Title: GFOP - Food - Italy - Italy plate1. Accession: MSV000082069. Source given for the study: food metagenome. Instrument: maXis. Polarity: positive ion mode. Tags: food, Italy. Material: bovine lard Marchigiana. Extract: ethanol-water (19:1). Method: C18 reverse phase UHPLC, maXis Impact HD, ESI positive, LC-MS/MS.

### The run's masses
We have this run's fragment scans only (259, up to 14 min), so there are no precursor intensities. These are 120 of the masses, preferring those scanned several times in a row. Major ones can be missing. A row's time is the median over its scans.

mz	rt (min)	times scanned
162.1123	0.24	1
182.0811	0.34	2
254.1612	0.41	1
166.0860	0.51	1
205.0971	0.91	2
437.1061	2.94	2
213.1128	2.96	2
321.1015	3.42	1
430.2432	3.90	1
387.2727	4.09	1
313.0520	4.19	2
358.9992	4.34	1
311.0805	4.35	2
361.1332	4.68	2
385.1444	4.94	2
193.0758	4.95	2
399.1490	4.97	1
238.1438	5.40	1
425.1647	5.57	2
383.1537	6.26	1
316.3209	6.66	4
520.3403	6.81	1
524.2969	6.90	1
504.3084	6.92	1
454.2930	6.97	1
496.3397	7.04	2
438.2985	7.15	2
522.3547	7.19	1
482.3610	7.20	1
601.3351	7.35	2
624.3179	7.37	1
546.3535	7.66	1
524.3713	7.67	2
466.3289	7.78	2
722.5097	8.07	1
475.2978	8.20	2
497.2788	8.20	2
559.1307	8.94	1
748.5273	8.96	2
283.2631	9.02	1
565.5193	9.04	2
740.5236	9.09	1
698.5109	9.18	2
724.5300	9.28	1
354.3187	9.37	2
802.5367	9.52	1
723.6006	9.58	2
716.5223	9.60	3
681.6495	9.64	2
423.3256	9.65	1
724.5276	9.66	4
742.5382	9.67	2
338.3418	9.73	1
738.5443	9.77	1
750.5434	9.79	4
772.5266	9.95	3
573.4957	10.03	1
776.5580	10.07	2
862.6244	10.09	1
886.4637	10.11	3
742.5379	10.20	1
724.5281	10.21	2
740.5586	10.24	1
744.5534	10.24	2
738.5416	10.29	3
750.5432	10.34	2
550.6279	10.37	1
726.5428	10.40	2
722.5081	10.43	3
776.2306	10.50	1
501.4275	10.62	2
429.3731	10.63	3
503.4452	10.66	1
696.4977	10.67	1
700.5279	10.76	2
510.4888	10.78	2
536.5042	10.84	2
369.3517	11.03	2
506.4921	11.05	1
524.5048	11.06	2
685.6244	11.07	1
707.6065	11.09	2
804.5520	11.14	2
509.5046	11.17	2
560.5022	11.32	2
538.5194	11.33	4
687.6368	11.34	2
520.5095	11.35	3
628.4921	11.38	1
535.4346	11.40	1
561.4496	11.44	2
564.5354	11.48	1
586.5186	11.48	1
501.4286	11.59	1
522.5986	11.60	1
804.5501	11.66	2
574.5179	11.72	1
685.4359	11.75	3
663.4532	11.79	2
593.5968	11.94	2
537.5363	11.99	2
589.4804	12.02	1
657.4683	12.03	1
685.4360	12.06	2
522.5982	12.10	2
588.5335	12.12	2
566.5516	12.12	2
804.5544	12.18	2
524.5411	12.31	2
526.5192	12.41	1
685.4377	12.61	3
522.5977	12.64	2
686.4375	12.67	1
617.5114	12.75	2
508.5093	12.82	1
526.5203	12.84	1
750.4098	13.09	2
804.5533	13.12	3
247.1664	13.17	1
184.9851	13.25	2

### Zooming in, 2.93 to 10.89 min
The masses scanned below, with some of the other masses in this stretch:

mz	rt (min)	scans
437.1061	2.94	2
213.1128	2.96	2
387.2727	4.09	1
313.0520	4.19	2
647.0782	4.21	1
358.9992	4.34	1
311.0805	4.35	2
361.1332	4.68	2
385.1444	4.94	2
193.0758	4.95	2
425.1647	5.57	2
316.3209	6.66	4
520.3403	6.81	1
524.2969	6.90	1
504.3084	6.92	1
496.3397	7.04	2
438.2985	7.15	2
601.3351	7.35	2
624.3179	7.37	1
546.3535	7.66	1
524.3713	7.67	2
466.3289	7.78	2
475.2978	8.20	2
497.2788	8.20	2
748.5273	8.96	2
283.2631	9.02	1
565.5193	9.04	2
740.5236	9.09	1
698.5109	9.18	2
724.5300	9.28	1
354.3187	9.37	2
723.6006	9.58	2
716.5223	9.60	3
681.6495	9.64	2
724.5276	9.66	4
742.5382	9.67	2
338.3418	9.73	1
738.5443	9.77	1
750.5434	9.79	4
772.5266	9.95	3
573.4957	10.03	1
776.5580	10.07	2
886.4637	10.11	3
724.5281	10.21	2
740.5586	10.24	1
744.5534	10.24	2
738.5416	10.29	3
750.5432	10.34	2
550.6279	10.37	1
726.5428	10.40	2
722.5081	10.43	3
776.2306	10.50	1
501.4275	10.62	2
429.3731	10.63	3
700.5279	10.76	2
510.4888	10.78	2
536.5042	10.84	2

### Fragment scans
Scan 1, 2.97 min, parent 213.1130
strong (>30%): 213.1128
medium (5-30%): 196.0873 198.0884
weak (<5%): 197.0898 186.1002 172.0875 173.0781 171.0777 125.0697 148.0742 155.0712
Composition C12H13N4+; not identified further. This scan alone may not settle the call.

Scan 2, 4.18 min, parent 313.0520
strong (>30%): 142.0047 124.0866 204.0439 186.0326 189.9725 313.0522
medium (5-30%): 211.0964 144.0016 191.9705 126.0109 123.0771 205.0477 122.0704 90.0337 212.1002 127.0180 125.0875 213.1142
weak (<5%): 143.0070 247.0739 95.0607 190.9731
[M+H]+ of C12H13ClN4O2S; best candidate, uncertain: Cc1cc(C)nc(NS(=O)(=O)c2ccc(N)c(Cl)c2)n1. Likely class: Benzene and substituted derivatives.
Peak formulas, by exact mass:
- 313.0522 = precursor
- 247.0739 = C12H12ClN4+
- 213.1142 = C12H13N4+
- 211.0964 = C12H11N4+
- 204.0439 = C11H9ClN2+•
- 189.9725 = C6H5ClNO2S+
- 186.0326 = C6H8N3O2S+
- 142.0047 = C6H5ClNO+
- 124.0866 = C6H10N3+
- 122.0704 = C6H8N3+
- 95.0607 = C5H7N2+
- 90.0337 = C6H4N+
Candidates for C12H13ClN4O2S [M+H]+, with the chance of each:
- 0.65 Cc1cc(C)nc(NS(=O)(=O)c2ccc(N)c(Cl)c2)n1
- 0.05 Cc1cc(C)nc(NS(=O)(=O)c2ccc(N)cc2Cl)n1
- 0.30 not listed

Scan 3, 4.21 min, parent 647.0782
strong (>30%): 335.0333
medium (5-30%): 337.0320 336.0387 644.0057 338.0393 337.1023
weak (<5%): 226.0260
Appears at about the same time as scan 2, and together they fit one molecule, C12H13ClN4O2S, as [M+H]+ there and [2M+Na]+ here. [2M+Na]+ of C12H13ClN4O2S; best candidate, uncertain: Cc1cc(C)nc(NS(=O)(=O)c2ccc(N)c(Cl)c2)n1. Likely class: Benzene and substituted derivatives. This ion alone may not settle the call.

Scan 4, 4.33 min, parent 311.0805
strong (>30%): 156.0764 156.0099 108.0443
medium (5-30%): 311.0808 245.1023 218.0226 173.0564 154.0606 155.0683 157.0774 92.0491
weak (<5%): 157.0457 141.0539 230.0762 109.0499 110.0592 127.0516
[M+H]+ of C12H14N4O4S, probably Sulfadimethoxine, COc1cc(NS(=O)(=O)c2ccc(N)cc2)nc(OC)n1. Likely class: Benzene and substituted derivatives.
Peak formulas, by exact mass:
- 311.0808 = precursor
- 245.1023 = C12H13N4O2+
- 218.0226 = C6H8N3O4S+ from *S(=O)(=O)Nc1cc(OC)nc(OC)n1
- 156.0764 = C6H10N3O2+ from *Nc1cc(OC)nc(OC)n1
- 156.0099 = C4H4N4OS+•
- 154.0606 = C6H8N3O2+ from *Nc1cc(OC)nc(OC)n1
- 141.0539 = C7H9O3+
- 108.0443 = C6H6NO+
- 92.0491 = C6H6N+ from *c1ccc(N)cc1
Candidates for C12H14N4O4S [M+H]+, with the chance of each:
- 0.79 Sulfadimethoxine, COc1cc(NS(=O)(=O)c2ccc(N)cc2)nc(OC)n1
- 0.09 sulphamoprine, COc1cc(OC)nc(NS(=O)(=O)c2ccc(N)cc2)n1
- 0.05 Sulfadoxine, COc1ncnc(NS(=O)(=O)c2ccc(N)cc2)c1OC
- 0.07 not listed

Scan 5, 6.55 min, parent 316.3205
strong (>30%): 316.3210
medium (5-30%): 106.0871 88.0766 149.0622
Composition C19H42NO2+; not identified further.

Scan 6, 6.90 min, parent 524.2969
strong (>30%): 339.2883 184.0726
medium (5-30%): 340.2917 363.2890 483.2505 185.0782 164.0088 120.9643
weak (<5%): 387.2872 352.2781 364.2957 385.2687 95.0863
C24H47NO9P+; most likely C24H46NO9P as [M+H]+. No structure assigned. Likely class: Glycerophospholipids.
Peak formulas, by exact mass:
- 385.2687 = C18H42O6P+
- 364.2957 = C19H43NO3P+
- 363.2890 = C23H39O3+
- 339.2883 = C21H39O3+
- 184.0726 = C5H15NO4P+
- 95.0863 = C7H11+

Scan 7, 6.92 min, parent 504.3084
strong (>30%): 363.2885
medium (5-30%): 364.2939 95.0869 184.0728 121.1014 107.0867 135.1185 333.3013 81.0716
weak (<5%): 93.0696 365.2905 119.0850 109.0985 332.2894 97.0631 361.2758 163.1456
Composition C25H47NO7P+; not identified further. Likely class: Glycerophospholipids. This scan alone may not settle the call.
Peak formulas, by exact mass:
- 363.2885 = C23H39O3+
- 184.0728 = C5H15NO4P+
- 121.1014 = C9H13+
- 119.0850 = C9H11+
- 93.0696 = C7H9+

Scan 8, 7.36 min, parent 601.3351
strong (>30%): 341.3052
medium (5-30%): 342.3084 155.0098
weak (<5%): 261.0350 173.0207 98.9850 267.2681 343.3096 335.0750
Probably LPI 18:0, C27H53O12P, as [M+H]+.
Peak formulas, by exact mass:
- 341.3052 = C21H41O3+
- 261.0350 = C6H14O9P+
- 155.0098 = C3H8O5P+

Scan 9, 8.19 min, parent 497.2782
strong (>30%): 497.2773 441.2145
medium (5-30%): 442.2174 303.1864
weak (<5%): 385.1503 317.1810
[M+Na]+ of C28H43O4P; best candidate, uncertain: bis(2,4-ditert-butylphenyl) hydrogen phosphate, CC(C)(C)c1ccc(OP(=O)(O)Oc2ccc(C(C)(C)C)cc2C(C)(C)C)c(C(C)(C)C)c1. Likely class: Organic phosphoric acids and derivatives. This ion alone may not settle the call.
Peak formulas, by exact mass:
- 497.2773 = precursor
- 441.2145 = C24H35NaO4P+

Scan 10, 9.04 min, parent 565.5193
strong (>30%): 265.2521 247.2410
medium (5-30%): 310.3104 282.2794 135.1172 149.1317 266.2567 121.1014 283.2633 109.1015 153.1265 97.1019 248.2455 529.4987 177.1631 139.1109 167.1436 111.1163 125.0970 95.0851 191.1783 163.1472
Tentative composition C36H69O4+. Likely class: Fatty Acyls.
Peak formulas, by exact mass:
- 529.4987 = C36H65O2+
- 283.2633 = C18H35O2+
- 265.2521 = C18H33O+
- 247.2410 = C18H31+
- 191.1783 = C14H23+
- 177.1631 = C13H21+
- 167.1436 = C11H19O+
- 163.1472 = C12H19+
- 153.1265 = C10H17O+
- 149.1317 = C11H17+
- 139.1109 = C9H15O+
- 135.1172 = C10H15+
- 121.1014 = C9H13+
- 111.1163 = C8H15+
- 109.1015 = C8H13+
- 97.1019 = C7H13+
- 95.0851 = C7H11+

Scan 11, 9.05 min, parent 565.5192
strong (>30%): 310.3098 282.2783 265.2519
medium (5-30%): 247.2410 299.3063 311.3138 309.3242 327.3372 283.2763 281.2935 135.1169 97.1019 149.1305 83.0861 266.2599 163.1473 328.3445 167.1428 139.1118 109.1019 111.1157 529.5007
Tentative composition C36H69O4+. Much of the strong signal is not assigned to this ion.

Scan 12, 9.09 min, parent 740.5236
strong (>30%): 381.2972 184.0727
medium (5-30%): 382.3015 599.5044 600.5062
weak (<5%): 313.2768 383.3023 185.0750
Tentative composition C41H75NO8P+. Likely class: Glycerophospholipids. This scan alone may not settle the call.
Peak formulas, by exact mass:
- 599.5044 = C39H67O4+
- 381.2972 = C23H41O4+
- 184.0727 = C5H15NO4P+

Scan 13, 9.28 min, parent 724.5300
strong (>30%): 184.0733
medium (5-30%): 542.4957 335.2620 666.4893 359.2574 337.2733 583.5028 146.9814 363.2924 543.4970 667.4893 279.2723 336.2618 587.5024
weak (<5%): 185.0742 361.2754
Tentative composition C41H75NO7P+.
Peak formulas, by exact mass:
- 587.5024 = C38H67O4+
- 359.2574 = C23H35O3+
- 337.2733 = C21H37O3+
- 335.2620 = C24H33N+•
- 184.0733 = C5H15NO4P+

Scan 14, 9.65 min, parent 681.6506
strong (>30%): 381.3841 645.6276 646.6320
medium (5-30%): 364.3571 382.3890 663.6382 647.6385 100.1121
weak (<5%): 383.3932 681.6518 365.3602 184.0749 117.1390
[M+H]+ of C42H84N2O4; a weak lead is CCCCCCC(O)CCCCCCCCCCC(=O)NCCCCCCNC(=O)CCCCCCCCCCC(O)CCCCCC or something close to it. Likely class: Fatty Acyls.
Peak formulas, by exact mass:
- 681.6518 = precursor
- 663.6382 = C42H83N2O3+
- 645.6276 = C42H81N2O2+
- 381.3841 = C24H49N2O+
- 364.3571 = C24H46NO+
- 100.1121 = C6H14N+

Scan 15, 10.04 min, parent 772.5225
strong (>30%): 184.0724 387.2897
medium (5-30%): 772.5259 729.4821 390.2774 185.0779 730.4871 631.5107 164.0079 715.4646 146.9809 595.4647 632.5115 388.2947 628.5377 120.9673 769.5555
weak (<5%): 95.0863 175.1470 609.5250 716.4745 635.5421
Tentative composition C43H76NNaO7P+. Likely class: Glycerophospholipids.
Peak formulas, by exact mass:
- 772.5259 = precursor
- 730.4871 = C41H72NaO7P+•
- 729.4821 = C41H71NaO7P+
- 715.4646 = C40H69NaO7P+
- 632.5115 = C37H72NNaO3P+
- 609.5250 = C41H69O3+
- 387.2897 = C25H39O3+
- 175.1470 = C13H19+
- 164.0079 = C2H8NNaO4P+
- 146.9809 = C2H5NaO4P+
- 95.0863 = C7H11+

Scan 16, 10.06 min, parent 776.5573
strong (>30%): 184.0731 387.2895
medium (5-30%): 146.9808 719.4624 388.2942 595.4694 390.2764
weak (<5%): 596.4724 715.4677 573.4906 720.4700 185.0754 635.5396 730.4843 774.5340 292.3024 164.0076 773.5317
Composition C45H79NO7P+; not identified further. Likely class: Glycerophospholipids.
Peak formulas, by exact mass:
- 387.2895 = C25H39O3+
- 184.0731 = C5H15NO4P+

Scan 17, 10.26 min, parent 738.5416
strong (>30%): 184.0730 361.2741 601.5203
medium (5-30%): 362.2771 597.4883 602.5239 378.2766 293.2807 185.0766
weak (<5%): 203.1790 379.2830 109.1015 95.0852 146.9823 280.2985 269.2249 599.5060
Tentative composition C42H77NO7P+.
Peak formulas, by exact mass:
- 601.5203 = C39H69O4+
- 597.4883 = C39H65O4+
- 361.2741 = C23H37O3+
- 184.0730 = C5H15NO4P+

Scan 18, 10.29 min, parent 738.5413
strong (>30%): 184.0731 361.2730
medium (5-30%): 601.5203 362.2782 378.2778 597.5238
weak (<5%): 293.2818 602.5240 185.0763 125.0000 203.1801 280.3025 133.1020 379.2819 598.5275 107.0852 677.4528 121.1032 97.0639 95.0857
Tentative composition C42H77NO7P+.
Peak formulas, by exact mass:
- 601.5203 = C39H69O4+
- 597.5238 = C40H69O3+
- 361.2730 = C23H37O3+
- 293.2818 = C20H37O+
- 184.0731 = C5H15NO4P+

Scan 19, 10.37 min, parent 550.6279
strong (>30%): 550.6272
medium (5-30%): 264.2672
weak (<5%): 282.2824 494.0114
Composition C38H80N+; not identified further.

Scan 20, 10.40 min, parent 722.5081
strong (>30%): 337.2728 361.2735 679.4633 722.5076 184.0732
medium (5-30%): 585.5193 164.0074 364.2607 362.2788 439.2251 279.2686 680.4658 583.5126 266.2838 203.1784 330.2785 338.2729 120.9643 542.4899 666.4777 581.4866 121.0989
Tentative composition C39H74NNaO7P+. Likely class: Glycerophospholipids.
Peak formulas, by exact mass:
- 722.5076 = precursor
- 679.4633 = C37H69NaO7P+
- 585.5193 = C37H70NaO3+
- 581.4866 = C37H66NaO3+
- 361.2735 = C23H37O3+
- 337.2728 = C21H37O3+
- 330.2785 = C22H36NO+
- 279.2686 = C19H35O+
- 266.2838 = C18H36N+
- 203.1784 = C15H23+
- 164.0074 = C2H8NNaO4P+

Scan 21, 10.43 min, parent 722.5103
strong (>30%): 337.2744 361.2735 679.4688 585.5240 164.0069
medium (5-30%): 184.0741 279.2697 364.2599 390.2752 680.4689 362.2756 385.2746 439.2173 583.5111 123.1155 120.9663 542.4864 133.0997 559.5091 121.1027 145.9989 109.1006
Tentative composition C39H74NNaO7P+. Likely class: Glycerophospholipids.
Peak formulas, by exact mass:
- 679.4688 = C37H69NaO7P+
- 559.5091 = C37H67O3+
- 385.2746 = C25H37O3+
- 361.2735 = C23H37O3+
- 337.2744 = C21H37O3+
- 184.0741 = C5H15NO4P+
- 164.0069 = C6H5NaO4+•
- 109.1006 = C8H13+

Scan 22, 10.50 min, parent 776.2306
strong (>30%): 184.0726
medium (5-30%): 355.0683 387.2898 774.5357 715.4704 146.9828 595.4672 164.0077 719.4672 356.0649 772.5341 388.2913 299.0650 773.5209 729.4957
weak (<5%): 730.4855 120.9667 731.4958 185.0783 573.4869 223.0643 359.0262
Reads as siloxane background ion. This scan alone may not settle the call.

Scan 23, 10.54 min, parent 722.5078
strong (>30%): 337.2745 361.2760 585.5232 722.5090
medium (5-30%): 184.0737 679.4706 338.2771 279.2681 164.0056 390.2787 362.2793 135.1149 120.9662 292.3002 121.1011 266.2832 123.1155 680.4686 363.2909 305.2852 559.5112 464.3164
Tentative composition C39H74NNaO7P+. Likely class: Glycerophospholipids.
Peak formulas, by exact mass:
- 722.5090 = precursor
- 390.2787 = C27H36NO+
- 361.2760 = C26H35N+•
- 337.2745 = C21H37O3+
- 305.2852 = C21H37O+
- 292.3002 = C20H38N+
- 279.2681 = C19H35O+
- 266.2832 = C18H36N+
- 121.1011 = C9H13+

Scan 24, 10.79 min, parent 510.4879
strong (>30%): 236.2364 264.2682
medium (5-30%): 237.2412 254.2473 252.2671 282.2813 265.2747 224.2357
A weak lead: Cer 32:1;O2, C32H63NO3, [M+H]+.
Peak formulas, by exact mass:
- 264.2682 = C18H34N+
- 254.2473 = C16H32NO+
- 252.2671 = C17H34N+
- 236.2364 = C16H30N+
- 224.2357 = C15H30N+

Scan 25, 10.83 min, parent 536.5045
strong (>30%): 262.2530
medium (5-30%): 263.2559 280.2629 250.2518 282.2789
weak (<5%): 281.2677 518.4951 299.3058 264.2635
A weak lead: Cer 34:2;O2, C34H65NO3, [M+H]+.
Peak formulas, by exact mass:
- 282.2789 = C18H36NO+
- 280.2629 = C18H34NO+
- 262.2530 = C18H32N+
- 250.2518 = C17H32N+

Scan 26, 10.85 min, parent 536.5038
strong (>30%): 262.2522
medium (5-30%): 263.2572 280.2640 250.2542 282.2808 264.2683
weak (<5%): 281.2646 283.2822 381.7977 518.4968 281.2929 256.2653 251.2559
A weak lead: Cer 34:1;O3, C34H67NO4, [M+H-H2O]+. This ion alone may not settle the call.
Peak formulas, by exact mass:
- 280.2640 = C18H34NO+
- 264.2683 = C18H34N+
- 262.2522 = C18H32N+

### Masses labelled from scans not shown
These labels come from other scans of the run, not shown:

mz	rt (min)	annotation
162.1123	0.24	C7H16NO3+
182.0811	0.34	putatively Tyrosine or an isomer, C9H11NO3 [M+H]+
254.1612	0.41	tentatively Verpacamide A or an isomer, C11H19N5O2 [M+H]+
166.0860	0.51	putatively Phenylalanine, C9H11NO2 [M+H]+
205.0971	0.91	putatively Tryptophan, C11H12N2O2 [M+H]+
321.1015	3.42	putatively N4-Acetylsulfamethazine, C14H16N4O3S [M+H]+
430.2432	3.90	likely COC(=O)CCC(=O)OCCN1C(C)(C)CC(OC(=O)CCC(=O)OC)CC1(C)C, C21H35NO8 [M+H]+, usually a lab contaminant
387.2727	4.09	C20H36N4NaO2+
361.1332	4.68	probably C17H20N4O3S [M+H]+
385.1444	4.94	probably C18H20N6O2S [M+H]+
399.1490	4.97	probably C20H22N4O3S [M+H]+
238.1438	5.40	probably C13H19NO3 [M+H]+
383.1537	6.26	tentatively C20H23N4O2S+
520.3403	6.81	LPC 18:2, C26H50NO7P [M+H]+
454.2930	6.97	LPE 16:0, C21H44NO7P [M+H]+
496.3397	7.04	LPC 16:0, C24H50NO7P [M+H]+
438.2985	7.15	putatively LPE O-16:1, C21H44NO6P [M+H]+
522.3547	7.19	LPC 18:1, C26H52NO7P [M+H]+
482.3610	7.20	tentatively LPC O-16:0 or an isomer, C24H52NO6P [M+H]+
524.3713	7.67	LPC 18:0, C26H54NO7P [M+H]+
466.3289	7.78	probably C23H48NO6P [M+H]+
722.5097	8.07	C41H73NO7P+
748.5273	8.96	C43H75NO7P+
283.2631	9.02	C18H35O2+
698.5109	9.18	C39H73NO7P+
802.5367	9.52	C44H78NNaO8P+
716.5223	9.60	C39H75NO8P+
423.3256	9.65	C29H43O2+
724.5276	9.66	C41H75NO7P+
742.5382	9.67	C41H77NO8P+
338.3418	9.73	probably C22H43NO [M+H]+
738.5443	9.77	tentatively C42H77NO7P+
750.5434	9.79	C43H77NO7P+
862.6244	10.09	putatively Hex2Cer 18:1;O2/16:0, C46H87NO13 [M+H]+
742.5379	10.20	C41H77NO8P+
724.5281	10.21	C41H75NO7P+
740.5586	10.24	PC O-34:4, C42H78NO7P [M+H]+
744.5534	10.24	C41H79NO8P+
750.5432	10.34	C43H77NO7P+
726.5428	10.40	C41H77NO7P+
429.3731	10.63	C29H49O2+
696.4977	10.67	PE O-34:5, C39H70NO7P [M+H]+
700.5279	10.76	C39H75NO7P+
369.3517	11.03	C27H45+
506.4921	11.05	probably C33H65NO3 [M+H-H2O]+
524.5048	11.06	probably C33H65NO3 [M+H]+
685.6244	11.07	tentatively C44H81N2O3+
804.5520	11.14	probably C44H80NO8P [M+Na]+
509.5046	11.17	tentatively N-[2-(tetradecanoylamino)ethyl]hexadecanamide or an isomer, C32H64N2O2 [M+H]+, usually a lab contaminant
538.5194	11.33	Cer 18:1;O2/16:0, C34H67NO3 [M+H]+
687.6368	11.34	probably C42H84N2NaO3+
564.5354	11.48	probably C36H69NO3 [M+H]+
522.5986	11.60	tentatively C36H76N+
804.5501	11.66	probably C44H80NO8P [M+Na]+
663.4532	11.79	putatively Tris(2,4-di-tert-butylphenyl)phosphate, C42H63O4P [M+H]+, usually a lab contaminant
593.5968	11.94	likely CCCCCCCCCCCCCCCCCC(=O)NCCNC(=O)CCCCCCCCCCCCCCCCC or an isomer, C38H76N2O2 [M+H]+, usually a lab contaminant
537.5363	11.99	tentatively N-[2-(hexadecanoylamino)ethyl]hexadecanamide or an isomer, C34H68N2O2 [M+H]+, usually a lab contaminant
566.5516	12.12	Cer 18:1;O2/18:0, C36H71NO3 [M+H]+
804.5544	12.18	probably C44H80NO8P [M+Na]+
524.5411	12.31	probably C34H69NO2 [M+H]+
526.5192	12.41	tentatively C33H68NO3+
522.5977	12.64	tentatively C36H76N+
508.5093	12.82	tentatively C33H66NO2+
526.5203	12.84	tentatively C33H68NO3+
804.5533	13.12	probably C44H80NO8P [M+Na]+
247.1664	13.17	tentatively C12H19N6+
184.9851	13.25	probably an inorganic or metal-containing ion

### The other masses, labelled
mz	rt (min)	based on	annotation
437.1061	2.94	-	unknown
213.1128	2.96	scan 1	probably C12H13N4+
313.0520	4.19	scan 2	tentatively Cc1cc(C)nc(NS(=O)(=O)c2ccc(N)c(Cl)c2)n1, C12H13ClN4O2S [M+H]+, often an added standard
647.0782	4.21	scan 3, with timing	probably [2M+Na]+ of the molecule that gives 313.0520 (tentatively Cc1cc(C)nc(NS(=O)(=O)c2ccc(N)c(Cl)c2)n1), often an added standard
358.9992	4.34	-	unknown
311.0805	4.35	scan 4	likely Sulfadimethoxine, C12H14N4O4S [M+H]+, often an added standard
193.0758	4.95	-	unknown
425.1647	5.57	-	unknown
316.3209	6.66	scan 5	probably C19H42NO2+
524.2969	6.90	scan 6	probably C24H46NO9P [M+H]+
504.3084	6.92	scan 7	probably C25H47NO7P+
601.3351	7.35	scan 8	likely LPI 18:0, C27H53O12P [M+H]+
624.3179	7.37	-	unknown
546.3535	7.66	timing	probably [M+Na]+ of the molecule that gives 524.3713 (LPC 18:0)
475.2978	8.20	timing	probably [M+H]+ of the molecule that gives 497.2788 (C28H43O4P), usually a lab contaminant
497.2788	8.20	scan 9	tentatively bis(2,4-ditert-butylphenyl) hydrogen phosphate, C28H43O4P [M+Na]+, usually a lab contaminant
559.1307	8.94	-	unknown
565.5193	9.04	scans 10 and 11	tentatively C36H69O4+
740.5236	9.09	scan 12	tentatively C41H75NO8P+
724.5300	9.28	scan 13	tentatively C41H75NO7P+
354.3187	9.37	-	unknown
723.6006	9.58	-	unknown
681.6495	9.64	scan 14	tentatively CCCCCCC(O)CCCCCCCCCCC(=O)NCCCCCCNC(=O)CCCCCCCCCCC(O)CCCCCC or an isomer, C42H84N2O4 [M+H]+, usually a lab contaminant
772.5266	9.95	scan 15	tentatively C43H76NNaO7P+
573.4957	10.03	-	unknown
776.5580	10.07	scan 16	C45H79NO7P+
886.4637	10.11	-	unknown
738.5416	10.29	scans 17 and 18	tentatively C42H77NO7P+
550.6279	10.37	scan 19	probably C38H80N+
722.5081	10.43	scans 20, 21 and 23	tentatively C39H74NNaO7P+
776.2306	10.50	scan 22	probably a siloxane background ion
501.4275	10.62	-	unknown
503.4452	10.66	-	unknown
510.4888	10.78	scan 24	tentatively Cer 32:1;O2, C32H63NO3 [M+H]+
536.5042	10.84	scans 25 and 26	tentatively Cer 34:2;O2, C34H65NO3 [M+H]+
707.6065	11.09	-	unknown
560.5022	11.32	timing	probably [M+Na]+ of the molecule that gives 538.5194 (Cer 18:1;O2/16:0)
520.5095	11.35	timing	probably [M+H-H2O]+ of the molecule that gives 538.5194 (Cer 18:1;O2/16:0)
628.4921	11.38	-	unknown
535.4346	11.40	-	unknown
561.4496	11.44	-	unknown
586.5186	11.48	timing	probably [M+Na]+ of the molecule that gives 564.5354 (C36H69NO3)
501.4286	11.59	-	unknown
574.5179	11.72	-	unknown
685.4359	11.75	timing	probably [M+Na]+ of the molecule that gives 663.4532 (putatively Tris(2,4-di-tert-butylphenyl)phosphate), usually a lab contaminant
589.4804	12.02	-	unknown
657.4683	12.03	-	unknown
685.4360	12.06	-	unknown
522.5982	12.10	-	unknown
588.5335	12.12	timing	probably [M+Na]+ of the molecule that gives 566.5516 (Cer 18:1;O2/18:0)
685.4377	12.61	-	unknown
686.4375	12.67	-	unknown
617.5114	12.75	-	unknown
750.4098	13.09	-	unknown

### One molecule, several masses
- At 4.19 min, 2 masses probably come from one molecule, tentatively Cc1cc(C)nc(NS(=O)(=O)c2ccc(N)c(Cl)c2)n1 (C12H13ClN4O2S), often an added standard: 313.0520 [M+H]+ and 647.0782 [2M+Na]+.
- At 7.67 min, 2 masses probably come from one molecule, LPC 18:0 (C26H54NO7P): 524.3713 [M+H]+ and 546.3535 [M+Na]+.
- At 8.20 min, 2 masses probably come from one molecule, tentatively bis(2,4-ditert-butylphenyl) hydrogen phosphate (C28H43O4P), usually a lab contaminant: 497.2788 [M+Na]+ and 475.2978 [M+H]+.
- At 11.33 min, 3 masses probably come from one molecule, Cer 18:1;O2/16:0 (C34H67NO3): 538.5194 [M+H]+, 560.5022 [M+Na]+ and 520.5095 [M+H-H2O]+.
- At 11.48 min, 2 masses probably come from one molecule, C36H69NO3: 564.5354 [M+H]+ and 586.5186 [M+Na]+.
- At 11.79 min, 2 masses probably come from one molecule, putatively Tris(2,4-di-tert-butylphenyl)phosphate (C42H63O4P), usually a lab contaminant: 663.4532 [M+H]+ and 685.4359 [M+Na]+.
- At 12.12 min, 2 masses probably come from one molecule, Cer 18:1;O2/18:0 (C36H71NO3): 566.5516 [M+H]+ and 588.5335 [M+Na]+.